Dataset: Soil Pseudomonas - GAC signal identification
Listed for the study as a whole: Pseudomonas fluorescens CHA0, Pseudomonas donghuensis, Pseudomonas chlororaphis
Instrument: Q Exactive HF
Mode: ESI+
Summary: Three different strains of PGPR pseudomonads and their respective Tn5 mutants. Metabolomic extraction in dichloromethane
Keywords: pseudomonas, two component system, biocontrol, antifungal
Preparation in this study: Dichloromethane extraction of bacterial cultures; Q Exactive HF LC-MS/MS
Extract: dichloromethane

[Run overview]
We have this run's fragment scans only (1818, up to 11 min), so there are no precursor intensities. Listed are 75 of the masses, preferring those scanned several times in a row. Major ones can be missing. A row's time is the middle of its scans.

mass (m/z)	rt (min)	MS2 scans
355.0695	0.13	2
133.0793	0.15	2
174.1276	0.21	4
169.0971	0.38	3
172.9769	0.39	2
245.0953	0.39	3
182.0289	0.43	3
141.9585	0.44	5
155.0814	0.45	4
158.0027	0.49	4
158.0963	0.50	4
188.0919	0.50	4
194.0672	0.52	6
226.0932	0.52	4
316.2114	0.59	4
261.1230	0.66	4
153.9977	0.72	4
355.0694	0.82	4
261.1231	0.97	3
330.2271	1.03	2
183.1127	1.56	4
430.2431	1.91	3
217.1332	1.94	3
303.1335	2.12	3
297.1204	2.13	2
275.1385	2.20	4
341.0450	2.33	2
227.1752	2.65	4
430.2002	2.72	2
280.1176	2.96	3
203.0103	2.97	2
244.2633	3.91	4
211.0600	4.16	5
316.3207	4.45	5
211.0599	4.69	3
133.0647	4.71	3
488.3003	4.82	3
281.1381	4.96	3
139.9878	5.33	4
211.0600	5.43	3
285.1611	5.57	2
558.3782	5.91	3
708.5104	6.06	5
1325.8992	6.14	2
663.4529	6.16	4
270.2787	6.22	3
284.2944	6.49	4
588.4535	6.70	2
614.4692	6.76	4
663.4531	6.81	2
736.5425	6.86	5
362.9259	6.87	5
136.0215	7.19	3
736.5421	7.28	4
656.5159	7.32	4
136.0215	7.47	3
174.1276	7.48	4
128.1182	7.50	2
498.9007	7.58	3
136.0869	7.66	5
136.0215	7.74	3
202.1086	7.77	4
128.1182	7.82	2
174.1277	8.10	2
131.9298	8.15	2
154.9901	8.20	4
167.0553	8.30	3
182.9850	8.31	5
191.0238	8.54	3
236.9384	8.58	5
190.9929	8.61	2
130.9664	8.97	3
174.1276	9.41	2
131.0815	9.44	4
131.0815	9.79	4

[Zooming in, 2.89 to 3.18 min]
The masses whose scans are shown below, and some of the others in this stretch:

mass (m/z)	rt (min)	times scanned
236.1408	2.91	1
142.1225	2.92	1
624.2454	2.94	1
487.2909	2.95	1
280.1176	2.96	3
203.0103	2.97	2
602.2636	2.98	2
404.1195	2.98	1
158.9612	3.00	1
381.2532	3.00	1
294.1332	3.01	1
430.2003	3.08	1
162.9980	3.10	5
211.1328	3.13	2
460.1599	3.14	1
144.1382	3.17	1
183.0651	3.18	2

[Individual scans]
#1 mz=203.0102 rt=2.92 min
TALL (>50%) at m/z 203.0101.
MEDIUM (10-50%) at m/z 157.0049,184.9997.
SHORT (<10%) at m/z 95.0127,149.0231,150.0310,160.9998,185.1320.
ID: [M+H]+ of C8H7ClO4; a weak lead is 1-(3-chloro-2,4,6-trihydroxyphenyl)ethanone, CC(=O)c1c(O)cc(O)c(Cl)c1O or something close to it. Class: Organooxygen compounds.
Possible structures for C8H7ClO4 [M+H]+ (probability):
  1-(3-chloro-2,4,6-trihydroxyphenyl)ethanone, CC(=O)c1c(O)cc(O)c(Cl)c1O: 41%
  other: 59%
Annotated peaks:
  203.0101: precursor
  184.9997: C8H6ClO3+ (H2O lost)
  157.0049: C7H6ClO2+ (CH2O2 lost)
  149.0231: C8H5O3+

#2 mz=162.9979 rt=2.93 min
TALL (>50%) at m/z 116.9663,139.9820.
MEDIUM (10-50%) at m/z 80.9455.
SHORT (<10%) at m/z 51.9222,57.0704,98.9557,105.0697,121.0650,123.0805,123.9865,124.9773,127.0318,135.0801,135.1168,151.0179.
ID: Likely inorganic or metal-containing ion.

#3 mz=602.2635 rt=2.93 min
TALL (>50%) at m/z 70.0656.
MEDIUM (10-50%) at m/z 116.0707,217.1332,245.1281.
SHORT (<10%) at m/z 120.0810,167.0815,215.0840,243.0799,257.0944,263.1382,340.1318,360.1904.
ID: Ion C29H40N5O7S+, likely [M+H]+ of C29H39N5O7S; structure open. Class: Polypeptides.
Possible structures for C29H39N5O7S [M+H]+ (probability):
  CSCCC(NC(=O)C1CCC(=O)N1)C(=O)N1CCCC1C(=O)NC(Cc1ccccc1)C(=O)N1CCCC1C(=O)O (in silico): 21%
  other: 79%
Annotated peaks:
  340.1318: C15H22N3O4S+
  245.1281: C14H17N2O2+
  217.1332: C13H17N2O+
  167.0815: C8H11N2O2+
  116.0707: C5H10NO2+
  70.0656: C4H8N+

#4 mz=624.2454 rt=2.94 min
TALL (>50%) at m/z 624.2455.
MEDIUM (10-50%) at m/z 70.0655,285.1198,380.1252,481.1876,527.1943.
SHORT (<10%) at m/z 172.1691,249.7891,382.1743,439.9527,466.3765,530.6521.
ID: Comes out with scan 3, and the two masses fit one molecule, C29H39N5O7S, as [M+H]+ there and [M+Na]+ here. That would make the ion C29H39N5NaO7S+.
Possible structures for C29H39N5O7S [M+Na]+ (probability):
  CSCCC(NC(=O)C1CCC(=O)N1)C(=O)N1CCCC1C(=O)NC(Cc1ccccc1)C(=O)N1CCCC1C(=O)O (in silico): 12%
  other: 88%
Annotated peaks:
  624.2455: precursor
  527.1943: C24H32N4NaO6S+ (C5H7NO lost)
  481.1876: C23H30N4NaO4S+ (C6H9NO3 lost)
  285.1198: C11H17N4O5+
  172.1691: C10H22NO+
  70.0655: C4H8N+

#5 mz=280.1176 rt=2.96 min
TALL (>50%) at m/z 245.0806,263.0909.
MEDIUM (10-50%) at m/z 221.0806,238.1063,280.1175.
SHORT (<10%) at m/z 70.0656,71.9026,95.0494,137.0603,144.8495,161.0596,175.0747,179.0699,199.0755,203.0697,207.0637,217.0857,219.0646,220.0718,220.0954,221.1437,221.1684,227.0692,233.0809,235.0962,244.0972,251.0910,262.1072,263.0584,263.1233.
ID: Composition C14H18NO5+; not identified further.
Annotated peaks:
  280.1175: precursor
  263.0909: C14H15O5+ (NH3 lost)
  251.0910: C13H15O5+ (CH3N lost)
  245.0806: C14H13O4+ (H2O + NH3 lost)
  221.0806: C12H13O4+ (C2H5NO lost)
  217.0857: C13H13O3+ (CH5NO2 lost)
  203.0697: C12H11O3+ (C2H7NO2 lost)
  179.0699: C10H11O3+ (C4H7NO2 lost)
  70.0656: C4H8N+

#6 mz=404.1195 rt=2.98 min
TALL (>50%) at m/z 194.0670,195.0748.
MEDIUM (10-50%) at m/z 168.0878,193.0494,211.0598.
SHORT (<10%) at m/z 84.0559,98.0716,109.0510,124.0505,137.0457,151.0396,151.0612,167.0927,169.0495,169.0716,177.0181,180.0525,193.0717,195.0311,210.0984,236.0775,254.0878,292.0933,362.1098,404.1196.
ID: Low-mass fragments fit 168.0878 C6H10N5O+, 137.0457 C5H5N4O+, 124.0505 C5H6N3O+. Formula candidates: C17H18N5O7+ 0.42.

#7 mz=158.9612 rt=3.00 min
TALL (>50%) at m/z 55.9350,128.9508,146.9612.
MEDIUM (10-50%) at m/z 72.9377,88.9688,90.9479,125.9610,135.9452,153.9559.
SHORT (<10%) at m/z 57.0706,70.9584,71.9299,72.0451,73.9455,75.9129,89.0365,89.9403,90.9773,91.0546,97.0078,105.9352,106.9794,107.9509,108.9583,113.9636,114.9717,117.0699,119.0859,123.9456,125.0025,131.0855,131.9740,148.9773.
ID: Likely inorganic or metal-containing ion.

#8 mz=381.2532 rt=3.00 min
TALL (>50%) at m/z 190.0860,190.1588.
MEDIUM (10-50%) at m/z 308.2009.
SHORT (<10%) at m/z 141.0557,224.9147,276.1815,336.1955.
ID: [M+H]+ of C24H32N2O2; best candidate, uncertain: CCC(Cc1ccc(C)cc1)(C(=O)c1ccc(N2CCOCC2)cc1)N(C)C. Class: Oxazinanes.
Possible structures for C24H32N2O2 [M+H]+ (probability):
  CCC(Cc1ccc(C)cc1)(C(=O)c1ccc(N2CCOCC2)cc1)N(C)C: 58%
  CCC(Cc1ccccc1C)(C(=O)c1ccc(N2CCOCC2)cc1)N(C)C: 4%
  other: 38%
Annotated peaks:
  336.1955: C22H26NO2+ (C2H7N lost)
  308.2009: C21H26NO+ (C3H7NO lost)
  190.1588: C13H20N+ (C11H13NO2 lost)
  190.0860: C11H12NO2+ (C13H21N lost)

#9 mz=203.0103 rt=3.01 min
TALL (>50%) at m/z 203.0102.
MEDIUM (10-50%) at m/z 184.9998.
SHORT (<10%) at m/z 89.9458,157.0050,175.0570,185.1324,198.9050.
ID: Tentative composition C8H8ClO4+.
Possible structures for C8H7ClO4 [M+H]+ (probability):
  1-(3-chloro-2,4,6-trihydroxyphenyl)ethanone, CC(=O)c1c(O)cc(O)c(Cl)c1O: 19%
  other: 81%
Annotated peaks:
  203.0102: precursor
  184.9998: C8H6ClO3+ (H2O lost)
  157.0050: C7H6ClO2+ (CH2O2 lost)

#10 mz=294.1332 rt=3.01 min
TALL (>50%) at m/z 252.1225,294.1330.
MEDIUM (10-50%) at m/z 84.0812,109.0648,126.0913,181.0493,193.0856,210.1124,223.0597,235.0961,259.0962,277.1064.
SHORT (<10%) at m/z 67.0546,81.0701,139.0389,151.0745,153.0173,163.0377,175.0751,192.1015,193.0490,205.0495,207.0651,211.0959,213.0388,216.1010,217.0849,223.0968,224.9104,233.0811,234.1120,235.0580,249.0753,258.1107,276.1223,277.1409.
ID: Composition C15H20NO5+; not identified further.
Annotated peaks:
  294.1330: precursor
  277.1064: C15H17O5+ (NH3 lost)
  276.1223: C15H18NO4+ (H2O lost)
  259.0962: C15H15O4+ (H2O + NH3 lost)
  252.1225: C13H18NO4+ (C2H2O lost)
  235.0961: C13H15O4+ (C2H5NO lost)
  234.1120: C13H16NO3+ (C2H4O2 lost)
  223.0597: C11H11O5+ (C4H9N lost)
  210.1124: C11H16NO3+ (C4H4O2 lost)
  205.0495: C11H9O4+ (C4H11NO lost)
  193.0856: C11H13O3+ (C4H7NO2 lost)
  192.1015: C11H14NO2+ (C4H6O3 lost)
  181.0493: C9H9O4+ (C6H11NO lost)
  175.0751: C11H11O2+ (C4H9NO3 lost)
  139.0389: C7H7O3+ (C8H13NO2 lost)
  126.0913: C7H12NO+ (C8H8O4 lost)
  109.0648: C7H9O+ (C8H11NO4 lost)
  84.0812: C5H10N+

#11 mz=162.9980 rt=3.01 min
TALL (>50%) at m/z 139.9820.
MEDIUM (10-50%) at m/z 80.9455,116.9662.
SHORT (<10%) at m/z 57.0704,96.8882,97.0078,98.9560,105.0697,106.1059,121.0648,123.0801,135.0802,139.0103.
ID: Likely inorganic or metal-containing ion.

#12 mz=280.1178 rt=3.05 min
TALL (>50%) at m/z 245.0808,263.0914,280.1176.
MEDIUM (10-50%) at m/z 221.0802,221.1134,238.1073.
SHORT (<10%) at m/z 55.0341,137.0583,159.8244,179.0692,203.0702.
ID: [M+H]+ of C14H17NO5; best candidate, uncertain: 6-(pyrrolidin-2-yl)DAPG, CC(=O)c1c(O)c(C(C)=O)c(O)c(C2CCCN2)c1O.
Possible structures for C14H17NO5 [M+H]+ (probability):
  6-(pyrrolidin-2-yl)DAPG, CC(=O)c1c(O)c(C(C)=O)c(O)c(C2CCCN2)c1O: 62%
  other: 38%
Annotated peaks:
  280.1176: precursor
  263.0914: C14H15O5+ (NH3 lost)
  245.0808: C14H13O4+ (H2O + NH3 lost)
  238.1073: C12H16NO4+ (C2H2O lost)
  221.0802: C12H13O4+ (C2H5NO lost)
  203.0702: C12H11O3+ (C2H7NO2 lost)

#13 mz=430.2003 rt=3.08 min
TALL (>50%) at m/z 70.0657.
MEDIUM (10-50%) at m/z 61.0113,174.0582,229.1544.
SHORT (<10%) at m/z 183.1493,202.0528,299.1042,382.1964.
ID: Ion C19H32N3O6S+, likely [M+H]+ of C19H31N3O6S; structure open.
Annotated peaks:
  229.1544: C11H21N2O3+
  174.0582: C7H12NO2S+
  70.0657: C4H8N+
  61.0113: C2H5S+

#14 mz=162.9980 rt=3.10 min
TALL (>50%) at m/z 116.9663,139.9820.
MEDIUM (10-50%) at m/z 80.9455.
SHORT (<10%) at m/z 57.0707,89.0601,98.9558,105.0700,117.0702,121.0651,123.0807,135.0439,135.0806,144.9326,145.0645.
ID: Likely inorganic or metal-containing ion.

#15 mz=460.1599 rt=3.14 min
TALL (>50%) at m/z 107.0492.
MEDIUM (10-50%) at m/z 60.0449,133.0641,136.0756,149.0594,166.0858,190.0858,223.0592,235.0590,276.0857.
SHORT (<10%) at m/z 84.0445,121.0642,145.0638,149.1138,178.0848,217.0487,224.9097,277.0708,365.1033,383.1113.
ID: Low-mass fragments fit 136.0756 C8H10NO+, 107.0492 C7H7O+, 84.0445 C4H6NO+, 60.0449 C2H6NO+.

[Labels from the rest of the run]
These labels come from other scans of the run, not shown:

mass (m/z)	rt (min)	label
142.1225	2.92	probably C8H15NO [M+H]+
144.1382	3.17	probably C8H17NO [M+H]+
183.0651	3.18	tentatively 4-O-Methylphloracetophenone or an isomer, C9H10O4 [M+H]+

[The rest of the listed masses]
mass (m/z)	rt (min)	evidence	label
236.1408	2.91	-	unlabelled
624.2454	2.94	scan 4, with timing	probably [M+Na]+ of the molecule that gives 602.2636 (C29H39N5O7S)
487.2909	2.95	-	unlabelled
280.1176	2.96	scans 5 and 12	tentatively 6-(pyrrolidin-2-yl)DAPG, C14H17NO5 [M+H]+
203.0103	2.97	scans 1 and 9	tentatively 1-(3-chloro-2,4,6-trihydroxyphenyl)ethanone or an isomer, C8H7ClO4 [M+H]+
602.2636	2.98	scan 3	probably C29H39N5O7S [M+H]+
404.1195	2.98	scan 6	unlabelled
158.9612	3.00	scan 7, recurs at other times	probably an inorganic or metal-containing ion (perhaps background, or a peak's tail)
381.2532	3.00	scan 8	tentatively CCC(Cc1ccc(C)cc1)(C(=O)c1ccc(N2CCOCC2)cc1)N(C)C, C24H32N2O2 [M+H]+, usually a lab contaminant
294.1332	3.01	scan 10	C15H20NO5+
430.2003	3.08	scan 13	probably C19H31N3O6S [M+H]+
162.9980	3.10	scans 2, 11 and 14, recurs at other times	probably an inorganic or metal-containing ion (perhaps background, or a peak's tail)
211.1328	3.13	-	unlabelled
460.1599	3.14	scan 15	unlabelled

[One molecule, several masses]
- At 2.98 min, 2 masses probably come from one molecule, C29H39N5O7S: 602.2636 [M+H]+ and 624.2454 [M+Na]+.